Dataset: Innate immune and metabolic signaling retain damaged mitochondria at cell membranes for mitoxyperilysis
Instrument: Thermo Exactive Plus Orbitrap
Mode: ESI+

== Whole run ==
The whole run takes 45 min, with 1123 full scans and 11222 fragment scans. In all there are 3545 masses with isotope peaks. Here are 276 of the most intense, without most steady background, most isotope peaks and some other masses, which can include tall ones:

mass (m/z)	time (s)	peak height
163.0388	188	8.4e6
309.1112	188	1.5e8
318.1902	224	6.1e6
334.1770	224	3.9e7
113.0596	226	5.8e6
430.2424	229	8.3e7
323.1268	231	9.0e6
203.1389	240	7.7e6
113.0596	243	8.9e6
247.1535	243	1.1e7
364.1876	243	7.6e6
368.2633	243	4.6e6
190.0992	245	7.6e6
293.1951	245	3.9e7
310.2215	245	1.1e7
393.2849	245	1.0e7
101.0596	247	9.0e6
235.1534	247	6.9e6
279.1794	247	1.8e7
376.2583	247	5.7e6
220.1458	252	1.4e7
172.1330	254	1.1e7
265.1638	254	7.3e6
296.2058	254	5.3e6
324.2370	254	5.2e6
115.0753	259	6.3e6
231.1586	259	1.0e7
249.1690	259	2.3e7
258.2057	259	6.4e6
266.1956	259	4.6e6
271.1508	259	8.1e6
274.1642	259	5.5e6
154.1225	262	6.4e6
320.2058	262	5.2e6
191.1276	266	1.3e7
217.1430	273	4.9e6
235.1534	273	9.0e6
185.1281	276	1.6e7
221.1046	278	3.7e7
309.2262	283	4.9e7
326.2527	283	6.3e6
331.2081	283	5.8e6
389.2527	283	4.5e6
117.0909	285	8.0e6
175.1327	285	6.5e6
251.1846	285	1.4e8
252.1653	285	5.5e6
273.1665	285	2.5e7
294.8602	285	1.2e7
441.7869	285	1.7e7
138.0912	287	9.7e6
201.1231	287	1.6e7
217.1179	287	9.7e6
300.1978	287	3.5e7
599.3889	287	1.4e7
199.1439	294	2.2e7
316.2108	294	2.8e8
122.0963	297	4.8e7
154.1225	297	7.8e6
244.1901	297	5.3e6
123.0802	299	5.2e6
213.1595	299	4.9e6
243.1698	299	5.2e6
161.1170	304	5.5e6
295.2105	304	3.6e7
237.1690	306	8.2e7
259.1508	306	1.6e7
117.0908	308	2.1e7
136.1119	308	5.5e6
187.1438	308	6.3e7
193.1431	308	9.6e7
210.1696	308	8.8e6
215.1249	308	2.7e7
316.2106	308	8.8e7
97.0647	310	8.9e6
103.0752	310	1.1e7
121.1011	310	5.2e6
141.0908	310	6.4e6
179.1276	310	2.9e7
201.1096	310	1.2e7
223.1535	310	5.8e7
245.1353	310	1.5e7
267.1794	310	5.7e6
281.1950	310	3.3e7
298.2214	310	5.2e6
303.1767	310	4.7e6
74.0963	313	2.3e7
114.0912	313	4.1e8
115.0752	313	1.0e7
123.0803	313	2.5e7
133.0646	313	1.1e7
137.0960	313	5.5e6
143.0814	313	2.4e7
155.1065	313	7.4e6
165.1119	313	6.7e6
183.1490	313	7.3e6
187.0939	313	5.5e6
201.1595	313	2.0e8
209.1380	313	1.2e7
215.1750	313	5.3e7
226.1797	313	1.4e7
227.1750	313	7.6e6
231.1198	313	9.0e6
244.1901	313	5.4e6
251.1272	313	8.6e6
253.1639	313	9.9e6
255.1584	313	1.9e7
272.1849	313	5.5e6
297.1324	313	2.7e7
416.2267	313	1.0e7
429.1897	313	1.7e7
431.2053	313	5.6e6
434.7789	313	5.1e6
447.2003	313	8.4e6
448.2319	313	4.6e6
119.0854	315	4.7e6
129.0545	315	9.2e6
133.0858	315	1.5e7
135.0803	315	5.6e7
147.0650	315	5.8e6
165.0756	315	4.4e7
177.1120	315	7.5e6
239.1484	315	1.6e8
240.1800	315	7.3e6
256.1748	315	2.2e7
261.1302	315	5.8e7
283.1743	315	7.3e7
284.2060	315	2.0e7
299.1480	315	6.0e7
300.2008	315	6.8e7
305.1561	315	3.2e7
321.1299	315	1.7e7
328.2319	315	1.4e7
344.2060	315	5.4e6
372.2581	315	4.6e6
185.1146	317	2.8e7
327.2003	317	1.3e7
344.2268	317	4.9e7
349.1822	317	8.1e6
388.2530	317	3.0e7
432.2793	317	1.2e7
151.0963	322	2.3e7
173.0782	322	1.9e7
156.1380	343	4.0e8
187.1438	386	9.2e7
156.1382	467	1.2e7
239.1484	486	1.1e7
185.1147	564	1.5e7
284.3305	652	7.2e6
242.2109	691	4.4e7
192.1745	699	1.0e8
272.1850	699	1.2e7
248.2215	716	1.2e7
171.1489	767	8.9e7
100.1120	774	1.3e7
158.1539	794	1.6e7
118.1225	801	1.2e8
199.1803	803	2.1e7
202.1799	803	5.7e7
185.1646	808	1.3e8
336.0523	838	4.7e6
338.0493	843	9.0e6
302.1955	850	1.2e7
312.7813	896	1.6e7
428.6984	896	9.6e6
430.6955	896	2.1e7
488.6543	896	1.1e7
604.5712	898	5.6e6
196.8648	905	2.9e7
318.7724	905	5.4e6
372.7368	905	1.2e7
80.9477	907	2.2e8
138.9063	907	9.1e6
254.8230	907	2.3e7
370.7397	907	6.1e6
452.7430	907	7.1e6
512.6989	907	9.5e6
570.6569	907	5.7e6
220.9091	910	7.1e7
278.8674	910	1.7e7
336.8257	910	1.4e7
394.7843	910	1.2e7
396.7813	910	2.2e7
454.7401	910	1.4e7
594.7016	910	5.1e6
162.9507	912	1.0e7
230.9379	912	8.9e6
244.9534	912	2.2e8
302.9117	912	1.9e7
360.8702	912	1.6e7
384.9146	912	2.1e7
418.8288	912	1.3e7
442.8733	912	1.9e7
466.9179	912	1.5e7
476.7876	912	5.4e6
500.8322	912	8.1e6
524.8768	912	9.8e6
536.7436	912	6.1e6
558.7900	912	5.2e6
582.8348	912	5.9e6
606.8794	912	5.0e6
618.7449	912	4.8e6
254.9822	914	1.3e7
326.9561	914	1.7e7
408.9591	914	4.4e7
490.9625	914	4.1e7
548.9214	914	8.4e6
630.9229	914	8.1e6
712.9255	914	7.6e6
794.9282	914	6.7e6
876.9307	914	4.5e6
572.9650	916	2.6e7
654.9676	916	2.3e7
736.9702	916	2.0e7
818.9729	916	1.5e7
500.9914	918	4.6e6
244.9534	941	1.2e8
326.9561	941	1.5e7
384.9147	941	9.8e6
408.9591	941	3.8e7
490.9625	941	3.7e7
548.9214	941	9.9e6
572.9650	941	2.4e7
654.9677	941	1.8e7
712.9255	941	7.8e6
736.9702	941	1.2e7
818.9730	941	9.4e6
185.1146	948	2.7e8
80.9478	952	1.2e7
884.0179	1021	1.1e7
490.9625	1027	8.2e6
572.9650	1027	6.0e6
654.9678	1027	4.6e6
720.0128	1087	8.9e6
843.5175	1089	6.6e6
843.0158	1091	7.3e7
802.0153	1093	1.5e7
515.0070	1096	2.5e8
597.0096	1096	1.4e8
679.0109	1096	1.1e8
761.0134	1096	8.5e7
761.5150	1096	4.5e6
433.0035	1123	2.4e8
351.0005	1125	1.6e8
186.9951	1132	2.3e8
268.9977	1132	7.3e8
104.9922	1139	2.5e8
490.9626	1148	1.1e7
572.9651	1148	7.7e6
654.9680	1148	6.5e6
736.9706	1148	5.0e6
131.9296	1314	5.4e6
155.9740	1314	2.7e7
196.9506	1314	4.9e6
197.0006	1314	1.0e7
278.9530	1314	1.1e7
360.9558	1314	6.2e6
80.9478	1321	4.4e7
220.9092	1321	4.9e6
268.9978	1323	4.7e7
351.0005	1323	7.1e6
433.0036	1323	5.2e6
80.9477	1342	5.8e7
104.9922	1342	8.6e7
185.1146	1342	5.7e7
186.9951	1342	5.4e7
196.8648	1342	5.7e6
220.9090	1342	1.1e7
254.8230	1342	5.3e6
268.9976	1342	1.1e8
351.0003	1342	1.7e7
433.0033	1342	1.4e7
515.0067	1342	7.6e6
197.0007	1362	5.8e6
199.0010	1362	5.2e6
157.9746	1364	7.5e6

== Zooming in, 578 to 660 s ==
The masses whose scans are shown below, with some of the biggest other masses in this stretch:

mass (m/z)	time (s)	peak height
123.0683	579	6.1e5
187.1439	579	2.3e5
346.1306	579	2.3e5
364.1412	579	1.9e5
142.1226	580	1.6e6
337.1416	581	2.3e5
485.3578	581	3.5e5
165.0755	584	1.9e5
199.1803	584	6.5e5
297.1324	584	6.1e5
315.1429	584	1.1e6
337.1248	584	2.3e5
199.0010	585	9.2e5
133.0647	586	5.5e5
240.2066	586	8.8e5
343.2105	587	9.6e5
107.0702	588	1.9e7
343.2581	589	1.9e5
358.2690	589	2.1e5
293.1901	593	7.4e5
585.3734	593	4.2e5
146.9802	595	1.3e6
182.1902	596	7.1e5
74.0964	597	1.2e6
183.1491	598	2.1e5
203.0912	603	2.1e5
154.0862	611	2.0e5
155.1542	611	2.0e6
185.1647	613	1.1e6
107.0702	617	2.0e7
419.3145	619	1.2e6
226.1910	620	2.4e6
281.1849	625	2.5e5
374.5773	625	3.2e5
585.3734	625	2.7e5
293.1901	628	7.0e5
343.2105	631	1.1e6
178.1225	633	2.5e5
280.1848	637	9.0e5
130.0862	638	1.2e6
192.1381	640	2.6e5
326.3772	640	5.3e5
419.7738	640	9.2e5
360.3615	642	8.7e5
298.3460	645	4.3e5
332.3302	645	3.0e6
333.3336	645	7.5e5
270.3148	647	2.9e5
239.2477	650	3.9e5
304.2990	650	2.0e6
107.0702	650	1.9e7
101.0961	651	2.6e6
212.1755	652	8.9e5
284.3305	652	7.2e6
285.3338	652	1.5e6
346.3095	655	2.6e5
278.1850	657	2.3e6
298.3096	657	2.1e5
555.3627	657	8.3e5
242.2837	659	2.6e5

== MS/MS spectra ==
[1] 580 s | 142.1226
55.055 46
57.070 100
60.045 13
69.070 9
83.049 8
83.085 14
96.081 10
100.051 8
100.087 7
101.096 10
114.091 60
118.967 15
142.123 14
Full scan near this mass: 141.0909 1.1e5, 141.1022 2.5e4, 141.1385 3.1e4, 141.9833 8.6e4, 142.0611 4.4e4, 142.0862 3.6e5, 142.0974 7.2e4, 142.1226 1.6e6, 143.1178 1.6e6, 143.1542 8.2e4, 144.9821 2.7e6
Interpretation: Neutral losses: C2H4 to 114.091. Tentative composition C8H16NO+. Estimated probability 0.80.

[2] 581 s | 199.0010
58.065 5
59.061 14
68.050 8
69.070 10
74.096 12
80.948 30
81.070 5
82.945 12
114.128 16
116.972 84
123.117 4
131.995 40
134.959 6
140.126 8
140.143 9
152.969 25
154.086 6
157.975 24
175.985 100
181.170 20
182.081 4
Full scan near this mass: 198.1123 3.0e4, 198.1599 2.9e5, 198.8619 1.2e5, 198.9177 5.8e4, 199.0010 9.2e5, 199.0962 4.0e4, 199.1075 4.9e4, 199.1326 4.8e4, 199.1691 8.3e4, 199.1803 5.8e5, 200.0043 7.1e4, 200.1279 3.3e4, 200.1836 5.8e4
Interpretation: Likely inorganic or metal-containing ion. Estimated probability 0.80. The spectrum may be mixed.

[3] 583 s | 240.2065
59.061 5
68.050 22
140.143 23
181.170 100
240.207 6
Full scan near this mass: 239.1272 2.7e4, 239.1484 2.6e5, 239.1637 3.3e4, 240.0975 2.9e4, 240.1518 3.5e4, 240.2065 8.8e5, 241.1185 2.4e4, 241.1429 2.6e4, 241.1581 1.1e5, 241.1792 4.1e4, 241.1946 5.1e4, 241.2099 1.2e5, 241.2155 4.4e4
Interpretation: Low-mass fragments fit 140.143 C9H18N+, 68.050 C4H6N+. Candidate ion formulas, none certain: C13H26N3O+, score 0.88. Top candidate: [M+H]+ of C13H25N3O.

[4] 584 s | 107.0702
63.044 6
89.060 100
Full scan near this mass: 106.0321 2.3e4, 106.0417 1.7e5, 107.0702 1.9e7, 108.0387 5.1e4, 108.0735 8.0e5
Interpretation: Composition C4H11O3+; not identified further. Estimated probability 0.99.
Possible structures for C4H10O3 [M+H]+ (probability):
Diethylene glycol, OCCOCCO (46%)
1,2,4-Butanetriol, OCCC(O)CO (15%)
3-methoxypropane-1,2-diol, COCC(O)CO (8%)
something else (31%)

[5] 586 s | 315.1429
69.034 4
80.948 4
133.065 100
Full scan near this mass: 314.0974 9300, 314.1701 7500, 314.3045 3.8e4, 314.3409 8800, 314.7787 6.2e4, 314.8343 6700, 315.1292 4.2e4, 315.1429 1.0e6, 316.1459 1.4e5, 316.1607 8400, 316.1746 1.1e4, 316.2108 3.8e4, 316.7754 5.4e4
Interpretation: C15H23O7+; most likely C15H22O7 as [M+H]+. No structure assigned. Estimated probability 0.98.

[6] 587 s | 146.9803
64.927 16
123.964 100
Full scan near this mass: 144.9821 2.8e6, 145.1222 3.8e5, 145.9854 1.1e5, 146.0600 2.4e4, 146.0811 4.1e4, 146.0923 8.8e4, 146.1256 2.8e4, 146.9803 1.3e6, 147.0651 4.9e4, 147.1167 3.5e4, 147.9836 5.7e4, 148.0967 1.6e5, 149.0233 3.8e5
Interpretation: Probably not a sample metabolite as such: magnesium adduct ion, MgC2H4N2O2Cl+. Estimated probability 0.69.

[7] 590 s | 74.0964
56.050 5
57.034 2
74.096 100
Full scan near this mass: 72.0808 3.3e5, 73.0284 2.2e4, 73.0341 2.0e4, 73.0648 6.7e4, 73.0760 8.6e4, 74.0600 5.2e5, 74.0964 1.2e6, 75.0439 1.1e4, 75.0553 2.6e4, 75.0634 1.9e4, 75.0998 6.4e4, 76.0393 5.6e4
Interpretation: Composition C4H12N+; not identified further.

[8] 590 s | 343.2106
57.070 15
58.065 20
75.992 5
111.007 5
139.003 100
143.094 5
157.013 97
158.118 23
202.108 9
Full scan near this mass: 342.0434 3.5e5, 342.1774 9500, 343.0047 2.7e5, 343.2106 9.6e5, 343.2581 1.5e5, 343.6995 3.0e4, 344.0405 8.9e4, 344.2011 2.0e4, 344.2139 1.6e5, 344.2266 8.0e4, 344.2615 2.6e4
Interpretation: Tentatively tributyl (Z)-prop-1-ene-1,2,3-tricarboxylate, CCCCOC(=O)C=C(CC(=O)OCCCC)C(=O)OCCCC or a related isomer (C18H30O6, [M+H]+). Estimated probability 0.52.

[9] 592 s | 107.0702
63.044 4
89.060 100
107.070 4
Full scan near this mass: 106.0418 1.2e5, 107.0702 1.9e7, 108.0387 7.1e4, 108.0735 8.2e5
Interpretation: Composition C4H11O3+; not identified further. Estimated probability 1.00.
Possible structures for C4H10O3 [M+H]+ (probability):
Diethylene glycol, OCCOCCO (11%)
1,2,4-Butanetriol, OCCC(O)CO (8%)
3-methoxypropane-1,2-diol, COCC(O)CO (4%)
something else (77%)

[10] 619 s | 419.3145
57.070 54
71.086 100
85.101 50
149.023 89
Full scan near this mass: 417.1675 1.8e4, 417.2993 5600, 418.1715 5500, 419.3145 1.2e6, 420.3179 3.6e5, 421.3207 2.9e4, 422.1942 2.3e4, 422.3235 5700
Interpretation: Level 4: C26H43O4+.

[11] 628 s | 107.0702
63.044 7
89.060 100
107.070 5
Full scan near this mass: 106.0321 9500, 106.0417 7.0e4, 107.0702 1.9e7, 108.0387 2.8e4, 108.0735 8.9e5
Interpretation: Composition C4H11O3+; not identified further. Estimated probability 1.00. Likely class: Organooxygen compounds.

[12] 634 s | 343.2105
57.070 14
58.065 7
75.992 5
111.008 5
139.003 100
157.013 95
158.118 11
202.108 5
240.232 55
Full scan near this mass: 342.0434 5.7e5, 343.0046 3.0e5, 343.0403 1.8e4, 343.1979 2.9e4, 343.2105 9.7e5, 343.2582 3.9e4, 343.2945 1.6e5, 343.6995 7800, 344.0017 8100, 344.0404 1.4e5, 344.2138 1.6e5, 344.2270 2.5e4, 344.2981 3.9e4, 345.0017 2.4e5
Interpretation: Tentatively tributyl (Z)-prop-1-ene-1,2,3-tricarboxylate, CCCCOC(=O)C=C(CC(=O)OCCCC)C(=O)OCCCC or a related isomer (C18H30O6, [M+H]+). Estimated probability 0.52. Likely class: Carboxylic acids and derivatives.

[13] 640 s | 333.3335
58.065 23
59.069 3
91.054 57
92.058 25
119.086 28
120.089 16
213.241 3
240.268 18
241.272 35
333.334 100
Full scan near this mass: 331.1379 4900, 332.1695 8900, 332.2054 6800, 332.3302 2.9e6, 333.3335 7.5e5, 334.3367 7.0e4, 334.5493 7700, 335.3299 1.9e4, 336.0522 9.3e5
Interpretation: Tentative composition C23H42N+. The selected precursor is its M+1 isotope peak. Estimated probability 0.78.

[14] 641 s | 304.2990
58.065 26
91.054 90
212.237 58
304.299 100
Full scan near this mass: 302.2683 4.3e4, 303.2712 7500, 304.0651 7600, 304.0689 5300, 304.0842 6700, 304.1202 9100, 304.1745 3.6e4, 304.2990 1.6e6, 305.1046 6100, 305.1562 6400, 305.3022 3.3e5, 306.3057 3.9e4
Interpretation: Composition C21H38N+; not identified further. Estimated probability 1.00.

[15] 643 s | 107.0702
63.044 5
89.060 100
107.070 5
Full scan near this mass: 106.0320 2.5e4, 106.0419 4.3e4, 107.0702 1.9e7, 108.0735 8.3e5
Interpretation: Composition C4H11O3+; not identified further. Estimated probability 1.00.
Possible structures for C4H10O3 [M+H]+ (probability):
Diethylene glycol, OCCOCCO (11%)
1,2,4-Butanetriol, OCCC(O)CO (7%)
3-methoxypropane-1,2-diol, COCC(O)CO (4%)
something else (78%)

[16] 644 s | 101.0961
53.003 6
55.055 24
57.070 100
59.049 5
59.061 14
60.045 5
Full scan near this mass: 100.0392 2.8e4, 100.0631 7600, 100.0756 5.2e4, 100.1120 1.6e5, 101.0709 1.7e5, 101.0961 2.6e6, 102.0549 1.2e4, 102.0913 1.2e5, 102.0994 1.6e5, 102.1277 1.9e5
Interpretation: C6H13O+; most likely C6H12O as [M+H]+. No structure assigned. Estimated probability 0.91.
Possible structures (probability):
n-Butyl vinyl ether, C=COCCCC as [M+H]+ (9%)
2-Butoxyethanol, CCCCOCCO as [M+H-H2O]+ (4%)
1-ethenoxy-2-methylpropane, C=COCC(C)C as [M+H]+ (4%)
3-methylpentanal, CCC(C)CC=O as [M+H]+ (3%)
3,3-Dimethylbutyraldehyde, CC(C)(C)CC=O as [M+H]+ (3%)
something else (77%)

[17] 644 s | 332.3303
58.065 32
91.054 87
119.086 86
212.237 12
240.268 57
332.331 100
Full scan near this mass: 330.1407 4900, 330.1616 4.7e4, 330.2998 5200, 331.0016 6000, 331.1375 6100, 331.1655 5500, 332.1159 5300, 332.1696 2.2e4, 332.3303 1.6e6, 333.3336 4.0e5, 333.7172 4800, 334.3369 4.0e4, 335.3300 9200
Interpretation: Tentative composition C23H42N+. Estimated probability 0.79.

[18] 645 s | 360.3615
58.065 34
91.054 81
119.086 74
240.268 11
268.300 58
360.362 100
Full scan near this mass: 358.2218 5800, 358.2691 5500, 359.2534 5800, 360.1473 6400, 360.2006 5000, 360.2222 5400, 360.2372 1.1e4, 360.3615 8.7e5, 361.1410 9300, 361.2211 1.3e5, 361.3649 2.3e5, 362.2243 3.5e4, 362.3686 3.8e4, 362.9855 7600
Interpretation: Composition C25H46N+; not identified further. Estimated probability 1.00.

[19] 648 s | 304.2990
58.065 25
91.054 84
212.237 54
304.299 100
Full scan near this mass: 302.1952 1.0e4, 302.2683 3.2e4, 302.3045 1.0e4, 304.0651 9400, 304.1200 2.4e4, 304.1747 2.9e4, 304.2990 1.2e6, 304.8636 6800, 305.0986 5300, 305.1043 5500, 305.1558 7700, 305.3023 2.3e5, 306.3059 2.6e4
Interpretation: [M]+ of C21H38N: Benzododecinium, CCCCCCCCCCCC[N+](C)(C)Cc1ccccc1, or an isomer much like it. Estimated probability 0.97. Likely class: Benzene and substituted derivatives.

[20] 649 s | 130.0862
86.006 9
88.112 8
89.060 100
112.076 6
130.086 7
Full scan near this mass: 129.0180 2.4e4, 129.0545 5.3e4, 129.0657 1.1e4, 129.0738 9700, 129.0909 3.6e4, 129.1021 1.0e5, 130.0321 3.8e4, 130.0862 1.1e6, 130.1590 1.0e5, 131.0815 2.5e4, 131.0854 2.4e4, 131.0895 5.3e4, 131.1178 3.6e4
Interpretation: Composition C6H12NO2+; not identified further. Estimated probability 0.98.

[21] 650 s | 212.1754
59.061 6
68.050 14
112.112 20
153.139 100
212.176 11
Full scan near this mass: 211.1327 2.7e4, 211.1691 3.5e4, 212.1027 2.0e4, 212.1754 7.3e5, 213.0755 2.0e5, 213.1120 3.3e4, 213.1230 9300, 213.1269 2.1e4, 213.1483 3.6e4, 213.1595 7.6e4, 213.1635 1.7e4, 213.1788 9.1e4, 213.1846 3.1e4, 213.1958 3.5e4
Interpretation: Low-mass fragments fit 153.139 C9H17N2+, 112.112 C7H14N+, 68.050 C4H6N+, 59.061 C2H7N2+. Candidate ion formulas, none certain: C11H22N3O+, score 0.77. Top candidate: [M+H]+ of C11H21N3O.

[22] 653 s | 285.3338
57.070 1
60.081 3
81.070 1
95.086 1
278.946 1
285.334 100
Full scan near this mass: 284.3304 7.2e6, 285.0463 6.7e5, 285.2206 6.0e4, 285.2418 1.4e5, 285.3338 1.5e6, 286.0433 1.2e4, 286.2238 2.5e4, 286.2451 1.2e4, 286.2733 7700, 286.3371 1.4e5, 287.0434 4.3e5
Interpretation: C19H42N+; most likely C19H42N as [M]+. No structure assigned. The selected precursor is its M+1 isotope peak. Estimated probability 0.93.

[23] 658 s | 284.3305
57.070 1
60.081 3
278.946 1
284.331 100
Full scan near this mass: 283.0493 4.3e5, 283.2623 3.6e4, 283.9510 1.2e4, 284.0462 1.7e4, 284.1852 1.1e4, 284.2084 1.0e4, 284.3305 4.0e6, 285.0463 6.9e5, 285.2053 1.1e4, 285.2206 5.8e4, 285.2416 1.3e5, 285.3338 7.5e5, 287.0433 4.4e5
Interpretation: Composition C19H42N+; not identified further. Estimated probability 1.00.
Possible structures for C19H42N [M]+ (probability):
cetrimonium, CCCCCCCCCCCCCCCC[N+](C)(C)C (20%)
something else (80%)

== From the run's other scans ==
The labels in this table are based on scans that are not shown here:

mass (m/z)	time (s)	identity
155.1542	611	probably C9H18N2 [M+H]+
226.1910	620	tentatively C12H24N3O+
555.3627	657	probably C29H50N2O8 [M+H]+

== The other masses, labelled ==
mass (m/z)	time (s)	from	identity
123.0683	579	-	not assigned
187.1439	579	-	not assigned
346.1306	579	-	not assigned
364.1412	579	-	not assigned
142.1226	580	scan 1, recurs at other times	tentatively C8H16NO+ (perhaps background, or a peak's tail)
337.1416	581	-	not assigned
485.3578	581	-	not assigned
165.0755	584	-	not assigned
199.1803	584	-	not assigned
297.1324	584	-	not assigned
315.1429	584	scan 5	probably C15H22O7 [M+H]+
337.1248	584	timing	probably [M+Na]+ of the molecule that gives 315.1429 (C15H22O7)
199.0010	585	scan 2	probably an inorganic or metal-containing ion
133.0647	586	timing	probably an in-source fragment of the molecule that gives 315.1429 (C15H22O7)
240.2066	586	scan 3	not assigned
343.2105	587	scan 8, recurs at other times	tentatively tributyl (Z)-prop-1-ene-1,2,3-tricarboxylate or an isomer, C18H30O6 [M+H]+, usually a lab contaminant (perhaps background, or a peak's tail)
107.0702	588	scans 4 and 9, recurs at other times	C4H11O3+ (perhaps background, or a peak's tail)
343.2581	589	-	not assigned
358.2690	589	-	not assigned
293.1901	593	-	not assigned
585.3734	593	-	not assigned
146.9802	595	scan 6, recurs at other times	probably a magnesium adduct ion (perhaps background, or a peak's tail)
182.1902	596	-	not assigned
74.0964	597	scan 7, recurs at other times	probably C4H12N+ (perhaps background, or a peak's tail)
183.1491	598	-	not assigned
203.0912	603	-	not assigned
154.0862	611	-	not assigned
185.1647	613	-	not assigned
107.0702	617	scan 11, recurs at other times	C4H11O3+ (perhaps background, or a peak's tail)
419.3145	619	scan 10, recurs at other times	C26H43O4+ (perhaps background, or a peak's tail)
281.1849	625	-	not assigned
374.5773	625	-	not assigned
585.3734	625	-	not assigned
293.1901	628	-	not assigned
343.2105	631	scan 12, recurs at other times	tentatively tributyl (Z)-prop-1-ene-1,2,3-tricarboxylate or an isomer, C18H30O6 [M+H]+, usually a lab contaminant (perhaps background, or a peak's tail)
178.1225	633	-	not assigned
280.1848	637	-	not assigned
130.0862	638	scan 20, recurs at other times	C6H12NO2+ (perhaps background, or a peak's tail)
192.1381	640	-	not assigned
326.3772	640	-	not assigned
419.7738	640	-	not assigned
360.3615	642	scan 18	C25H46N+
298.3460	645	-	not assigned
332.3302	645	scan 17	tentatively C23H42N+
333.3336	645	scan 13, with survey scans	probably an isotope peak of 332.3302
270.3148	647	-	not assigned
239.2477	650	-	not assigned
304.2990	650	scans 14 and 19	Benzododecinium or an isomer, C21H38N [M]+, usually a lab contaminant
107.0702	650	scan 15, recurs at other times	C4H11O3+ (perhaps background, or a peak's tail)
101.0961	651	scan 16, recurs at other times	probably C6H12O [M+H]+ (perhaps background, or a peak's tail)
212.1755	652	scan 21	not assigned
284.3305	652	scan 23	C19H42N+
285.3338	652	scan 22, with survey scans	probably an isotope peak of 284.3305
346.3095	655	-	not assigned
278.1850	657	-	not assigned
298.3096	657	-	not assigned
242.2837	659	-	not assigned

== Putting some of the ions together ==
- At 584 s, 3 masses probably come from one molecule, C15H22O7: 315.1429 [M+H]+, 337.1248 [M+Na]+ and 133.0647 fragment.